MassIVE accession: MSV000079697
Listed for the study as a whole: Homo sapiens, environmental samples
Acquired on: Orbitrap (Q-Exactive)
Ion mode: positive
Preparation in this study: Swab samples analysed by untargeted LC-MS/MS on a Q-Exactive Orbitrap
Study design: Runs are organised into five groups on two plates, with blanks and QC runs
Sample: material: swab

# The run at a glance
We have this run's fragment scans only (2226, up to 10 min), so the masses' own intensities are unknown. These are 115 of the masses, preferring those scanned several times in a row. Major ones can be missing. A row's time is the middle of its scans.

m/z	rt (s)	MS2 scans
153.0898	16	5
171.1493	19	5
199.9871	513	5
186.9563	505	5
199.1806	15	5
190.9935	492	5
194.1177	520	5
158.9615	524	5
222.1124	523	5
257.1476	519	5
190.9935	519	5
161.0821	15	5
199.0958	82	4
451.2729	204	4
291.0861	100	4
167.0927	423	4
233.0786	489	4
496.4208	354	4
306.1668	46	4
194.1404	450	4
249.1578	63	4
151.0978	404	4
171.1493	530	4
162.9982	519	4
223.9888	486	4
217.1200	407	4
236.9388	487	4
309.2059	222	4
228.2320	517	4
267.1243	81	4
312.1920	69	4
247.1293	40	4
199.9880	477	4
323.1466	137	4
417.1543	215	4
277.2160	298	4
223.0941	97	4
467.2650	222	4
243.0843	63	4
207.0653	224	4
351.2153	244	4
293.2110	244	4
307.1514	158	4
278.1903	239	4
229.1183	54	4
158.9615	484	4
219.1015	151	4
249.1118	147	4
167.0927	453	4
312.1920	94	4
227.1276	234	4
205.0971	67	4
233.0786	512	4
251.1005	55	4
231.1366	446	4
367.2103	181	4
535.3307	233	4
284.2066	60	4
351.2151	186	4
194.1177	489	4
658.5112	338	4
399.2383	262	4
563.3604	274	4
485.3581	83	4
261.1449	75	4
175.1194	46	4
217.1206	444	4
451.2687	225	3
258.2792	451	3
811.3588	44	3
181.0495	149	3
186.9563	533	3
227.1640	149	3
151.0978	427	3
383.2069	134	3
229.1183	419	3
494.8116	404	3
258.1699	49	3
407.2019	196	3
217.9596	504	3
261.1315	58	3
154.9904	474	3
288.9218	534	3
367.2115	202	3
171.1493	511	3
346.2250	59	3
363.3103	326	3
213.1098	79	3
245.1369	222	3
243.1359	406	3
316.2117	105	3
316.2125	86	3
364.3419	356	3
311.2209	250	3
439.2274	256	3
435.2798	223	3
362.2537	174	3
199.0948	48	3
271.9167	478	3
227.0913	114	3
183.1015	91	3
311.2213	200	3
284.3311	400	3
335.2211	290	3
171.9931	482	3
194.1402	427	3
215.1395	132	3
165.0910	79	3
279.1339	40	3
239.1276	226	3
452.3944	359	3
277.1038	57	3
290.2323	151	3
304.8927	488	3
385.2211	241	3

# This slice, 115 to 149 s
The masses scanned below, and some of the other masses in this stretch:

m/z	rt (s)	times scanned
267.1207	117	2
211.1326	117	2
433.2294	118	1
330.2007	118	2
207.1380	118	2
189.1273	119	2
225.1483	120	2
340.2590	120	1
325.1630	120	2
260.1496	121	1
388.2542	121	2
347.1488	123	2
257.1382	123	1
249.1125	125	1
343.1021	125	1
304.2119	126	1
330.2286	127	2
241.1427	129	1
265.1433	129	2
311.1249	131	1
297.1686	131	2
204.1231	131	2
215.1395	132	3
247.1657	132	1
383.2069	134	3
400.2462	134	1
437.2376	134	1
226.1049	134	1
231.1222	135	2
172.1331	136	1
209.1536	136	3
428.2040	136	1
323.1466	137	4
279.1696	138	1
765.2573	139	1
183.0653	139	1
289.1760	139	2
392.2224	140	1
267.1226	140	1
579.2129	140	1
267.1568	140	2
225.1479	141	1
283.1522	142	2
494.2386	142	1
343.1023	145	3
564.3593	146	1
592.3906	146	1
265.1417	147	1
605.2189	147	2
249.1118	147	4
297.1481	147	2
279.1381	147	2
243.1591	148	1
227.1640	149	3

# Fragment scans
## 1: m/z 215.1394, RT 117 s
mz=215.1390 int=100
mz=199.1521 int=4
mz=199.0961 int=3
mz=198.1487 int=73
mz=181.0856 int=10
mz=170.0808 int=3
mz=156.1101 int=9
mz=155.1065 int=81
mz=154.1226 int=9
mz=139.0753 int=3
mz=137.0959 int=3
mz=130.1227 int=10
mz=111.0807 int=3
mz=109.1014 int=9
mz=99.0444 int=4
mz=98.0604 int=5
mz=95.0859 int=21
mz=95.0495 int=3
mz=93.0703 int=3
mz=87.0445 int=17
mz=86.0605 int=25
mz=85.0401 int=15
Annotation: Tentatively Dethiobiotin, CC1NC(=O)NC1CCCCCC(=O)O (C10H18N2O3, [M+H]+). Confidence 0.61.
Assigned peaks:
  85.0401: C3H5N2O+ loss of C7H14O2
  86.0605: C4H8NO+ loss of C6H11NO2
  87.0445: C4H7O2+ loss of C6H12N2O
  95.0859: C7H11+ loss of C3H8N2O3
  98.0604: C5H8NO+ loss of C5H11NO2
  99.0444: C5H7O2+ loss of C5H12N2O
  109.1014: C8H13+ loss of C2H6N2O3
  130.1227: C7H16NO+ loss of C3H3NO2
  154.1226: C9H16NO+ loss of CH3NO2
  155.1065: C9H15O2+ loss of CH4N2O
  215.1390: C10H19N2O3+ (precursor)
Structure candidates for C10H18N2O3 [M+H]+, most likely first:
  Dethiobiotin, CC1NC(=O)NC1CCCCCC(=O)O, p=61%
  not listed, p=39%

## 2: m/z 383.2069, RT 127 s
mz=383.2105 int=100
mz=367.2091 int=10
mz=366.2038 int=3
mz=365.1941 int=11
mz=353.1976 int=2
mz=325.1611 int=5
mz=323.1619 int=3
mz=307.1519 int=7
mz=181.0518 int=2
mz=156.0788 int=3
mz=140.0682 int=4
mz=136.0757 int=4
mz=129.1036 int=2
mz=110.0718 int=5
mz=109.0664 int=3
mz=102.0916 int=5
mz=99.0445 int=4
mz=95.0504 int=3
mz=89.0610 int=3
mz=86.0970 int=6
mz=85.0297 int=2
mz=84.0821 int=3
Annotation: Mass differences fit CH2O to 353.1976. Small ions: 102.0916 C5H12NO+, 99.0445 C5H7O2+, 86.0970 C5H12N+.

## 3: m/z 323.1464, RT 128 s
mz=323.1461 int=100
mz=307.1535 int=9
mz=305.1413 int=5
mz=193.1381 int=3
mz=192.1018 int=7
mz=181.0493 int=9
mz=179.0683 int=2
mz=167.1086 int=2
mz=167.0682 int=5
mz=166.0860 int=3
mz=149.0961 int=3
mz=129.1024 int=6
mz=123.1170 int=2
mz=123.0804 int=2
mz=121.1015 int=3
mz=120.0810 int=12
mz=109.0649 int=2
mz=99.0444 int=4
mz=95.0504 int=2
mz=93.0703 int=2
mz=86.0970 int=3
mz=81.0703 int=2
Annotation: Small ions: 149.0961 C10H13O+, 129.1024 C6H13N2O+, 123.1170 C9H15+, 121.1015 C9H13+, 120.0810 C8H10N+, 109.0649 C7H9O+, 99.0444 C5H7O2+, 93.0703 C7H9+, 86.0970 C5H12N+, 81.0703 C6H9+.

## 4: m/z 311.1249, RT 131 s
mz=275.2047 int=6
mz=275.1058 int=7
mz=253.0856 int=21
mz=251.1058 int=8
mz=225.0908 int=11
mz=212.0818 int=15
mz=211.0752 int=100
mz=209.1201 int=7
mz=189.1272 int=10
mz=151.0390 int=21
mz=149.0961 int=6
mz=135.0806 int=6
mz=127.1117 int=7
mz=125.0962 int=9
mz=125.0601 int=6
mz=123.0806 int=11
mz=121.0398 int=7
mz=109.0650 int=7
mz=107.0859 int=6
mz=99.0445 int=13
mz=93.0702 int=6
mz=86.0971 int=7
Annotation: Candidate ion formulas, none certain: C17H20NaO4+, score 0.13. Small ions: 135.0806 C9H11O+, 127.1117 C8H15O+, 125.0962 C8H13O+, 125.0601 C7H9O2+, 123.0806 C8H11O+, 109.0650 C7H9O+, 107.0859 C8H11+, 99.0445 C5H7O2+, 93.0702 C7H9+, 86.0971 C5H12N+.

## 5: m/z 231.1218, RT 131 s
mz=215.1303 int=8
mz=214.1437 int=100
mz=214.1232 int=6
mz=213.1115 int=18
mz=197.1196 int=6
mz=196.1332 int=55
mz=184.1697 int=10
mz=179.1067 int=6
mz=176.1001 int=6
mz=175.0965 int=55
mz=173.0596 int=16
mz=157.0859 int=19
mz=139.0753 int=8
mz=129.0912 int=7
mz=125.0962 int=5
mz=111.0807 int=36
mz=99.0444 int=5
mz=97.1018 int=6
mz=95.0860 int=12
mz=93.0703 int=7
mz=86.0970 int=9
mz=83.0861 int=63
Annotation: Ion formula C11H19O5+; adduct and structure open. This scan alone may not settle the call. Confidence 0.97.
Assigned peaks:
  83.0861: C6H11+ loss of C5H8O5
  93.0703: C7H9+ loss of C4H10O5
  95.0860: C7H11+ loss of C4H8O5
  97.1018: C7H13+ loss of C4H6O5
  99.0444: C5H7O2+ loss of C6H12O3
  111.0807: C7H11O+ loss of C4H8O4
  125.0962: C8H13O+ loss of C3H6O4
  129.0912: C7H13O2+ loss of C4H6O3
  139.0753: C8H11O2+ loss of C3H8O3
  157.0859: C8H13O3+ loss of C3H6O2
  175.0965: C8H15O4+ loss of C3H4O
  213.1115: C11H17O4+ loss of H2O
Structure candidates for C11H18O5 [M+H]+, most likely first:
  8-(oxiran-2-ylmethoxy)-8-oxooctanoic acid, O=C(O)CCCCCCC(=O)OCC1CO1, p=22%
  O=C1CCCCCCC(=O)OC(CO)CO1 (in silico), p=3%
  not listed, p=75%

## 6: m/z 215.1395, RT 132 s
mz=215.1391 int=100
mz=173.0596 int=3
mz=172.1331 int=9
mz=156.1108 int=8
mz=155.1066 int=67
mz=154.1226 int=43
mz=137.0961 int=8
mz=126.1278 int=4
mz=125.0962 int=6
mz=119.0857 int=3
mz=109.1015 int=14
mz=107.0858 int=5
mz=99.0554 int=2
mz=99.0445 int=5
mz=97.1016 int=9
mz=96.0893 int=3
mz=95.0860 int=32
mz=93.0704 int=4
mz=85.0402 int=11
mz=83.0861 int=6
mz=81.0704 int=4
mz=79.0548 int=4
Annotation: Best ion formula, uncertain: C10H19N2O3+. Confidence 0.83.
Assigned peaks:
  79.0548: C6H7+ loss of C4H12N2O3
  81.0704: C6H9+ loss of C4H10N2O3
  83.0861: C6H11+ loss of C4H8N2O3
  85.0402: C3H5N2O+ loss of C7H14O2
  93.0704: C7H9+ loss of C3H10N2O3
  95.0860: C7H11+ loss of C3H8N2O3
  97.1016: C7H13+ loss of C3H6N2O3
  99.0445: C5H7O2+ loss of C5H12N2O
  107.0858: C8H11+ loss of C2H8N2O3
  109.1015: C8H13+ loss of C2H6N2O3
  119.0857: C9H11+
  125.0962: C8H13O+ loss of C2H6N2O2
  126.1278: C8H16N+ loss of C2H3NO3
  137.0961: C9H13O+ loss of CH6N2O2
  154.1226: C9H16NO+ loss of CH3NO2
  155.1066: C9H15O2+ loss of CH4N2O
  172.1331: C9H18NO2+ loss of HNCO
  215.1391: C10H19N2O3+ (precursor)

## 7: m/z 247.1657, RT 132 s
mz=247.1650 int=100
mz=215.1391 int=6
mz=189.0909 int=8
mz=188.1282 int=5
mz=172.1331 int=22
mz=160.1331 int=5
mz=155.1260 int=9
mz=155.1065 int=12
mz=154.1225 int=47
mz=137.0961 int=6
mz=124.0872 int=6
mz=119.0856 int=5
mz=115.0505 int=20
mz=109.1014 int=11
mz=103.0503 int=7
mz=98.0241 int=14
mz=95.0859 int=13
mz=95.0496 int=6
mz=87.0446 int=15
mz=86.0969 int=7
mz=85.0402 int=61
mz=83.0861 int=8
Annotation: Candidate ion formulas, none certain: C11H23N2O4+, score 0.17. Mass differences fit C2H5NO2 to 172.1331. Small ions: 124.0872 C6H10N3+, 115.0505 C4H7N2O2+, 109.1014 C8H13+, 103.0503 C3H7N2O2+, 95.0859 C7H11+, 95.0496 C6H7O+, 87.0446 C4H7O2+, 86.0969 C5H12N+, 85.0402 C3H5N2O+, 83.0861 C6H11+.

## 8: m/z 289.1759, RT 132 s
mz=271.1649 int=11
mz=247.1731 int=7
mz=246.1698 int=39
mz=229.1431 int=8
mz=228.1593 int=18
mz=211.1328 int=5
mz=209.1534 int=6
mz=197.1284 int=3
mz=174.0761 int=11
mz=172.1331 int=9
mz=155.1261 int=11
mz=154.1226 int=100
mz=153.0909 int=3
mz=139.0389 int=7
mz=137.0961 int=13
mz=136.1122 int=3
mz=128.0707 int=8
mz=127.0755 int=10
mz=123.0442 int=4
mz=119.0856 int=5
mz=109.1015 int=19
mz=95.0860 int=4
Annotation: Ion C13H25N2O5+, likely [M+H]+ of C13H24N2O5; structure open. Confidence 0.79.
Assigned peaks:
  109.1015: C8H13+ loss of C5H12N2O5
  119.0856: C9H11+
  127.0755: C7H11O2+ loss of C6H14N2O3
  128.0707: C6H10NO2+ loss of C7H15NO3
  137.0961: C9H13O+ loss of C4H12N2O4
  139.0389: C7H7O3+
  154.1226: C9H16NO+ loss of C4H9NO4
  172.1331: C9H18NO2+ loss of C4H7NO3
  174.0761: C7H12NO4+ loss of C6H13NO
  211.1328: C12H19O3+ loss of CH6N2O2
  228.1593: C12H22NO3+ loss of CH3NO2
  229.1431: C12H21O4+ loss of CH4N2O
  246.1698: C12H24NO4+ loss of HNCO
  271.1649: C13H23N2O4+ loss of H2O

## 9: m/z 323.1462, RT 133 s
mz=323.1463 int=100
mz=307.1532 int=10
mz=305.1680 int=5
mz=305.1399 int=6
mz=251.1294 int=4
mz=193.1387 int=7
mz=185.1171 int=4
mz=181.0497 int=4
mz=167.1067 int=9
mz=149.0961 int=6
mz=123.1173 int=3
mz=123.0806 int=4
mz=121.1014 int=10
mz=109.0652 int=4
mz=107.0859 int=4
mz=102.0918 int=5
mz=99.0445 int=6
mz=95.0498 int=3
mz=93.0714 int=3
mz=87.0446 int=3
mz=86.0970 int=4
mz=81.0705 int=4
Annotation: Small ions: 149.0961 C10H13O+, 123.1173 C9H15+, 123.0806 C8H11O+, 121.1014 C9H13+, 109.0652 C7H9O+, 107.0859 C8H11+, 102.0918 C5H12NO+, 99.0445 C5H7O2+, 95.0498 C6H7O+, 87.0446 C4H7O2+, 86.0970 C5H12N+, 81.0705 C6H9+.

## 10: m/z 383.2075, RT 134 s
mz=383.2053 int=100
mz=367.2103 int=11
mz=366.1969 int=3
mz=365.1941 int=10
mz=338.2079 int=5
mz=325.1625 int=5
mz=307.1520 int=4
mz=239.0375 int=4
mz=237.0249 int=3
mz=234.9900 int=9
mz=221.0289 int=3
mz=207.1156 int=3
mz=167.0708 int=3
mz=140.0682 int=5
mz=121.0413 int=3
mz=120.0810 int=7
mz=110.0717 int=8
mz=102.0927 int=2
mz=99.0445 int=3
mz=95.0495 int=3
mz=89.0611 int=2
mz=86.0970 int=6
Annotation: Small ions: 120.0810 C8H10N+, 99.0445 C5H7O2+, 95.0495 C6H7O+, 86.0970 C5H12N+.

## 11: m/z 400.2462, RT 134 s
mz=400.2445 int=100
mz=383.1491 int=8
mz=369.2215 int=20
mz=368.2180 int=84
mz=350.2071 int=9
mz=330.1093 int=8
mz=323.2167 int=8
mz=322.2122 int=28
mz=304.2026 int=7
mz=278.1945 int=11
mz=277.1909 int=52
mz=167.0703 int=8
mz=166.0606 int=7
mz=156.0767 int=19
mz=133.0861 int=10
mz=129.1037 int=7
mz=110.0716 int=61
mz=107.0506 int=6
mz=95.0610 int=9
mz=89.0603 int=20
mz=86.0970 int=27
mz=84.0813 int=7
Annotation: Best ion formula, uncertain: C19H34N3O6+. Confidence 0.51.
Assigned peaks:
  84.0813: C5H10N+
  86.0970: C5H12N+
  89.0603: C4H9O2+
  95.0610: C5H7N2+
  110.0716: C5H8N3+
  133.0861: C6H13O3+
  156.0767: C6H10N3O2+
  166.0606: C7H8N3O2+
  167.0703: C9H11O3+
  277.1909: C16H25N2O2+ loss of C3H9NO4
  304.2026: C17H26N3O2+
  322.2122: C17H28N3O3+ loss of C2H6O3
  350.2071: C18H28N3O4+
  368.2180: C18H30N3O5+ loss of CH4O
  400.2445: C19H34N3O6+ (precursor)

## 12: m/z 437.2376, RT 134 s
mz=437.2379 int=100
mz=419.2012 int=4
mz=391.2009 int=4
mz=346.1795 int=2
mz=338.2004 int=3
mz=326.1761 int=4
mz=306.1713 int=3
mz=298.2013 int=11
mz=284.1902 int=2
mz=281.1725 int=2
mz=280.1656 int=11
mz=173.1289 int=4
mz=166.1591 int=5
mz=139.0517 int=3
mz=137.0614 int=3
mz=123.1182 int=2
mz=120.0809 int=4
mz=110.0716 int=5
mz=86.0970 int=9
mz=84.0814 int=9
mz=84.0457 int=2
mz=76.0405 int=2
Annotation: Small ions: 173.1289 C8H17N2O2+, 166.1591 C11H20N+, 120.0809 C8H10N+, 110.0716 C5H8N3+, 86.0970 C5H12N+, 84.0814 C5H10N+.

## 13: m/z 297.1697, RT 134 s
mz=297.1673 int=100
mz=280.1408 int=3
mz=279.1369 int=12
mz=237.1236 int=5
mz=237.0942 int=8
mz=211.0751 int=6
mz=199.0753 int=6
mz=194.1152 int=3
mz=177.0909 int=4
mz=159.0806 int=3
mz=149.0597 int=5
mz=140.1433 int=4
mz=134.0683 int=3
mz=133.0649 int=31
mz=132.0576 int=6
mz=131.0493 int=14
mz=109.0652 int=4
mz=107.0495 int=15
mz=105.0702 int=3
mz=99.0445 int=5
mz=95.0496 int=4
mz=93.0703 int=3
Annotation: Small ions: 140.1433 C9H18N+, 109.0652 C7H9O+, 107.0495 C7H7O+, 105.0702 C8H9+, 99.0445 C5H7O2+, 95.0496 C6H7O+, 93.0703 C7H9+.

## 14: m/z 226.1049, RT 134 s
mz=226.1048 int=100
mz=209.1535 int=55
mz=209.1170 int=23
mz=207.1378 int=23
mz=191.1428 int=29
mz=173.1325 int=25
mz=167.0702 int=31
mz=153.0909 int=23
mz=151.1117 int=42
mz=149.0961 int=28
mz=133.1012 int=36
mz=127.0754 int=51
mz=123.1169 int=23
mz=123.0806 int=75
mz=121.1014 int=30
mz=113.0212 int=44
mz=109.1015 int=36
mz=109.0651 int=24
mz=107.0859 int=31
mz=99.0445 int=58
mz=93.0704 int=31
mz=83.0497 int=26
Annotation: Ion C9H17NNaO4+, likely [M+Na]+ of C9H17NO4; structure open. Another ion of the same compound would help confirm this. Confidence 0.91.
Assigned peaks:
  83.0497: C5H7O+ loss of C4H10NNaO3
  93.0704: C7H9+
  99.0445: C5H7O2+ loss of C4H10NNaO2
  107.0859: C8H11+
  109.0651: C7H9O+
  109.1015: C8H13+ loss of CH4NNaO4
  113.0212: C3H6NaO3+ loss of C6H11NO
  121.1014: C9H13+
  123.0806: C8H11O+
  123.1169: C9H15+ loss of H2NNaO4
  127.0754: C7H11O2+ loss of C2H6NNaO2
  153.0909: C9H13O2+
  167.0702: C9H11O3+
  226.1048: C9H17NNaO4+ (precursor)

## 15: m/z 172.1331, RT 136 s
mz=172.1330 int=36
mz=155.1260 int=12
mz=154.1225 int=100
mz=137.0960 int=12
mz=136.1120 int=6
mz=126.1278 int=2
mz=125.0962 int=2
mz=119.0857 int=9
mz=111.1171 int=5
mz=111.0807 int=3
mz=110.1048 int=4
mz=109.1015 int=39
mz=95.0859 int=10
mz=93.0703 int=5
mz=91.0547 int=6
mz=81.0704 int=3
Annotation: Ion formula C9H18NO2+; adduct and structure open. Confidence 1.00.
Assigned peaks:
  91.0547: C7H7+
  93.0703: C7H9+
  95.0859: C7H11+ loss of C2H7NO2
  109.1015: C8H13+ loss of CH5NO2
  111.1171: C8H15+ loss of CH3NO2
  119.0857: C9H11+ loss of 2 H2O + NH3
  136.1120: C9H14N+ loss of 2 H2O
  137.0960: C9H13O+ loss of H2O + NH3
  154.1225: C9H16NO+ loss of H2O
  172.1330: C9H18NO2+ (precursor)

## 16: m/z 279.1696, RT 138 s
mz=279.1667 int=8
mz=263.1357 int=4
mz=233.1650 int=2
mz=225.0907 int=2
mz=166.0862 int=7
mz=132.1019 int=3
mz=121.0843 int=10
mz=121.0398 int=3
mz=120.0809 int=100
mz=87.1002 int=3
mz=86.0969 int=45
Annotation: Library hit: H-Phe-Leu-OH; C15H22N2O3; [M+H]+; CC(C)CC(NC(=O)C(N)Cc1ccccc1)C(=O)O. Ambiguous: Phenylalanylisoleucine (CCC(C)C(NC(=O)C(N)Cc1ccccc1)C(=O)O) fits too.
Assigned peaks:
  86.0969: C5H12N+ loss of C10H11NO3
  120.0809: C8H10N+ loss of C7H13NO3
  132.1019: C6H14NO2+ loss of C9H9NO
  233.1650: C14H21N2O+ loss of CH2O2

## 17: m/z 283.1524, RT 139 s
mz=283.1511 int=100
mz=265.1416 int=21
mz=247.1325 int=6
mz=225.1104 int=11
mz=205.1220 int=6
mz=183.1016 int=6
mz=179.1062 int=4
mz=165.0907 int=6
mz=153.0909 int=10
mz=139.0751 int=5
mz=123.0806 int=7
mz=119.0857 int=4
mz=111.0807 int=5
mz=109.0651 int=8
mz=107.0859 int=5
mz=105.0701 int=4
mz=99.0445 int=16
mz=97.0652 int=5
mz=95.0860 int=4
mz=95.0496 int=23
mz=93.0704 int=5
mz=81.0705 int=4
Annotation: Mass differences fit H2O to 265.1416, 2 H2O to 247.1325. Small ions: 123.0806 C8H11O+, 119.0857 C9H11+, 111.0807 C7H11O+, 109.0651 C7H9O+, 107.0859 C8H11+, 105.0701 C8H9+, 99.0445 C5H7O2+, 97.0652 C6H9O+, 95.0860 C7H11+, 93.0704 C7H9+, 81.0705 C6H9+.

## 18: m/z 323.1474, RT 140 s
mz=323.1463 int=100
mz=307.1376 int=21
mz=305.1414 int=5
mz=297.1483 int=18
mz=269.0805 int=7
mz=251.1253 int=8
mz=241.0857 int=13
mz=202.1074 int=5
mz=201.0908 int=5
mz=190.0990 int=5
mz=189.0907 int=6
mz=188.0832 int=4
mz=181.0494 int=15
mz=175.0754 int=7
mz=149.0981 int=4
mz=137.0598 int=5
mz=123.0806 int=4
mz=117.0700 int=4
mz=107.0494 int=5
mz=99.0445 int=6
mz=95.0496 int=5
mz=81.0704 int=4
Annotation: Best ion formula, uncertain: C15H24NaO6+. This scan alone may not settle the call. Confidence 0.65.
Assigned peaks:
  81.0704: C6H9+
  95.0496: C6H7O+
  99.0445: C5H7O2+
  107.0494: C7H7O+
  117.0700: C9H9+
  123.0806: C8H11O+
  137.0598: C8H9O2+ loss of C7H15NaO4
  175.0754: C11H11O2+
  181.0494: C9H9O4+
  188.0832: C12H12O2+•
  189.0907: C12H13O2+
  190.0990: C12H14O2+•
  201.0908: C13H13O2+
  251.1253: C12H20NaO4+ loss of C3H4O2
  323.1463: C15H24NaO6+ (precursor)

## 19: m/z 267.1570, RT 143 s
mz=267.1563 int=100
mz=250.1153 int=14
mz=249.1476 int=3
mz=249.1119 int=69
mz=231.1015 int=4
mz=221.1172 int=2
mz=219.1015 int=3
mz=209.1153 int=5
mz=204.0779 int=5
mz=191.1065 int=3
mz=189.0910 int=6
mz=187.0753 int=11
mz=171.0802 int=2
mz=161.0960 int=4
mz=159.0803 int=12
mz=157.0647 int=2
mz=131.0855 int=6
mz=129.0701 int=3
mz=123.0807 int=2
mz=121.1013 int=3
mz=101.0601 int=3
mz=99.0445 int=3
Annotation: Best ion formula, uncertain: C13H24NaO4+. This scan alone may not settle the call.

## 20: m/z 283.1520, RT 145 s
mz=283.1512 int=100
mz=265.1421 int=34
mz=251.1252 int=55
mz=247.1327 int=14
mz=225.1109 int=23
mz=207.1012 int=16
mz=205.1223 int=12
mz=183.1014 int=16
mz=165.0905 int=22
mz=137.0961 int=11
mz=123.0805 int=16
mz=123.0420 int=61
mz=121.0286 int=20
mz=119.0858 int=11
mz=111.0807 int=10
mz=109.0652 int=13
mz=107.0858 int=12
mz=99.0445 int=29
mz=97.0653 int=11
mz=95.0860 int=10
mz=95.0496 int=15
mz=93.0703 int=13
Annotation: Best ion formula, uncertain: C13H24NaO5+. This scan alone may not settle the call. Confidence 0.69.
Assigned peaks:
  93.0703: C7H9+
  95.0496: C6H7O+
  95.0860: C7H11+ loss of C6H13NaO5
  97.0653: C6H9O+ loss of C7H15NaO4
  99.0445: C5H7O2+ loss of C8H17NaO3
  107.0858: C8H11+
  109.0652: C7H9O+
  111.0807: C7H11O+ loss of C6H13NaO4
  119.0858: C9H11+
  121.0286: C7H5O2+
  123.0420: C5H8NaO2+ loss of C8H16O3
  123.0805: C8H11O+
  137.0961: C9H13O+
  165.0905: C10H13O2+
  183.1014: C10H15O3+
  205.1223: C13H17O2+
  225.1109: C10H18NaO4+ loss of C3H6O
  251.1252: C12H20NaO4+ loss of CH4O
  265.1421: C13H22NaO4+ loss of H2O
  283.1512: C13H24NaO5+ (precursor)

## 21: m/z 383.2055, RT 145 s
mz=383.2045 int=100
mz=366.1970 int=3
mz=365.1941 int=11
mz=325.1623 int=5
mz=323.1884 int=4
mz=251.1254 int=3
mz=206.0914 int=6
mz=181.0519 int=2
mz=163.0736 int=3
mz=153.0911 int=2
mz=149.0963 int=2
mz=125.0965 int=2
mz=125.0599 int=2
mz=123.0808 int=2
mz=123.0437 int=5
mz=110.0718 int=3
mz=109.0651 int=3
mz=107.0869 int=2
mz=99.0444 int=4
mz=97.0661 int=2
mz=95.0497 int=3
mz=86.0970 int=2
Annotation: Candidate ion formulas, none certain: C19H28N4NaO3+, score 0.10. Small ions: 149.0963 C10H13O+, 125.0965 C8H13O+, 125.0599 C7H9O2+, 123.0808 C8H11O+, 109.0651 C7H9O+, 99.0444 C5H7O2+, 95.0497 C6H7O+, 86.0970 C5H12N+.

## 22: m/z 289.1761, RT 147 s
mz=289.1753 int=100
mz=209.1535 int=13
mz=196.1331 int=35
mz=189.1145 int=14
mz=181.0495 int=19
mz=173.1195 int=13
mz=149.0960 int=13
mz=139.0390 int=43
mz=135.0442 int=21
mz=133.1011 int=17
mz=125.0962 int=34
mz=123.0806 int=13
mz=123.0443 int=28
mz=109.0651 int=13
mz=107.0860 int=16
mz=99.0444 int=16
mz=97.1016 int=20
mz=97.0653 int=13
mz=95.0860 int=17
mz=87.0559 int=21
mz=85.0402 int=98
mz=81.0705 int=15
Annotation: Ion C13H25N2O5+, likely [M+H]+ of C13H24N2O5; structure open. This scan alone may not settle the call. Confidence 0.86.
Assigned peaks:
  81.0705: C6H9+
  85.0402: C3H5N2O+
  87.0559: C3H7N2O+
  95.0860: C7H11+ loss of C6H14N2O5
  97.0653: C6H9O+ loss of C7H16N2O4
  97.1016: C7H13+ loss of C6H12N2O5
  99.0444: C5H7O2+ loss of C8H18N2O3
  107.0860: C8H11+ loss of C5H14N2O5
  109.0651: C7H9O+ loss of C6H16N2O4
  123.0443: C7H7O2+
  123.0806: C8H11O+ loss of C5H14N2O4
  125.0962: C8H13O+ loss of C5H12N2O4
  133.1011: C10H13+
  135.0442: C8H7O2+
  139.0390: C7H7O3+
  149.0960: C10H13O+
  173.1195: C12H15N+•
  189.1145: C12H15NO+•
  196.1331: C11H18NO2+ loss of C2H7NO3
  289.1753: C13H25N2O5+ (precursor)
Structure candidates for C13H24N2O5 [M+H]+, most likely first:
  5-amino-2-(3-hydroxyoctanoylamino)-5-oxopentanoic acid, CCCCCC(O)CC(=O)NC(CCC(N)=O)C(=O)O (in silico), p=11%
  not listed, p=89%

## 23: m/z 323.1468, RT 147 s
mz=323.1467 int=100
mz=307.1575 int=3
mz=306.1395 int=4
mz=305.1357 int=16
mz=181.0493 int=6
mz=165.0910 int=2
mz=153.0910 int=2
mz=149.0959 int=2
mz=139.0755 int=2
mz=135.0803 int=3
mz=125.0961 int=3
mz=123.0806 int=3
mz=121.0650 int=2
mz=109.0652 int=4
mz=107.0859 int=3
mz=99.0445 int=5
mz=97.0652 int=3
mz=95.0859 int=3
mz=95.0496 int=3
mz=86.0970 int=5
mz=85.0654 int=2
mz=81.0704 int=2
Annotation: Small ions: 125.0961 C8H13O+, 123.0806 C8H11O+, 121.0650 C8H9O+, 109.0652 C7H9O+, 107.0859 C8H11+, 99.0445 C5H7O2+, 97.0652 C6H9O+, 95.0859 C7H11+, 95.0496 C6H7O+, 86.0970 C5H12N+, 85.0654 C5H9O+, 81.0704 C6H9+.

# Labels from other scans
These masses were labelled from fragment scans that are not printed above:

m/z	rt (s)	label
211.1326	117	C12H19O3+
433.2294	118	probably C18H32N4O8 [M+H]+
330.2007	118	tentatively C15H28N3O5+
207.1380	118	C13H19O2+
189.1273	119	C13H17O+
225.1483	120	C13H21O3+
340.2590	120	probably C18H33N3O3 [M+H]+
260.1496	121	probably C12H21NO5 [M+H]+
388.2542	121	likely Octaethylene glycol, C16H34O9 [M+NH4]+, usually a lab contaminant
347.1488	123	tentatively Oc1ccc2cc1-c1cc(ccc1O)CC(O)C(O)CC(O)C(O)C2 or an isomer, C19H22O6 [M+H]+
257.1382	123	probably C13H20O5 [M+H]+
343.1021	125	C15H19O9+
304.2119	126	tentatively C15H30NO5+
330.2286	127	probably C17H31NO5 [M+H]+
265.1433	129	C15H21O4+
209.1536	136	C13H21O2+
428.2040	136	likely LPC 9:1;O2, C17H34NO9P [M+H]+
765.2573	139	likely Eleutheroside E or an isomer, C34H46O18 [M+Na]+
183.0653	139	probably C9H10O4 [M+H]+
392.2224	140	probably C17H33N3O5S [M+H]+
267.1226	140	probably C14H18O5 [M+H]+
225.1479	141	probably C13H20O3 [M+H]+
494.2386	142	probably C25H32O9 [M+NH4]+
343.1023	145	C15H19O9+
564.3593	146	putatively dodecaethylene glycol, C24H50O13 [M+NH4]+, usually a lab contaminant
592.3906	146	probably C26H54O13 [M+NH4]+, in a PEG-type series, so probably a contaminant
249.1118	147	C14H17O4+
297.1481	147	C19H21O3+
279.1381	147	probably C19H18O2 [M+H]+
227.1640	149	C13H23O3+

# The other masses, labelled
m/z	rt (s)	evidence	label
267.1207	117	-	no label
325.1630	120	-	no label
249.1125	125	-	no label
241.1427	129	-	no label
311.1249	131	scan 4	no label
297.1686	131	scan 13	no label
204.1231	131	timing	probably [M+H]+ of the molecule that gives 226.1049 (C9H17NO4)
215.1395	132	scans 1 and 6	tentatively Dethiobiotin, C10H18N2O3 [M+H]+
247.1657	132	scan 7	no label
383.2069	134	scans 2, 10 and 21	no label
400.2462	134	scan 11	tentatively C19H34N3O6+
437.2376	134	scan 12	no label
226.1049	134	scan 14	probably C9H17NO4 [M+Na]+
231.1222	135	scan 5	probably C11H19O5+
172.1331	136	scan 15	C9H18NO2+
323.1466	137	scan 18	tentatively C15H24NaO6+
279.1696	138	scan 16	putatively H-Phe-Leu-OH or an isomer, C15H22N2O3 [M+H]+
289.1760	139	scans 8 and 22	probably C13H24N2O5 [M+H]+
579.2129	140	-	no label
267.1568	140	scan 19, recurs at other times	tentatively C13H24NaO4+ (perhaps background, or a peak's tail)
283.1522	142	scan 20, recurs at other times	tentatively C13H24NaO5+ (perhaps background, or a peak's tail)
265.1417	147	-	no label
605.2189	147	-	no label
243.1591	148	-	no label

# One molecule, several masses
- At 134 s, 2 masses probably come from one molecule, C9H17NO4: 226.1049 [M+Na]+ and 204.1231 [M+H]+.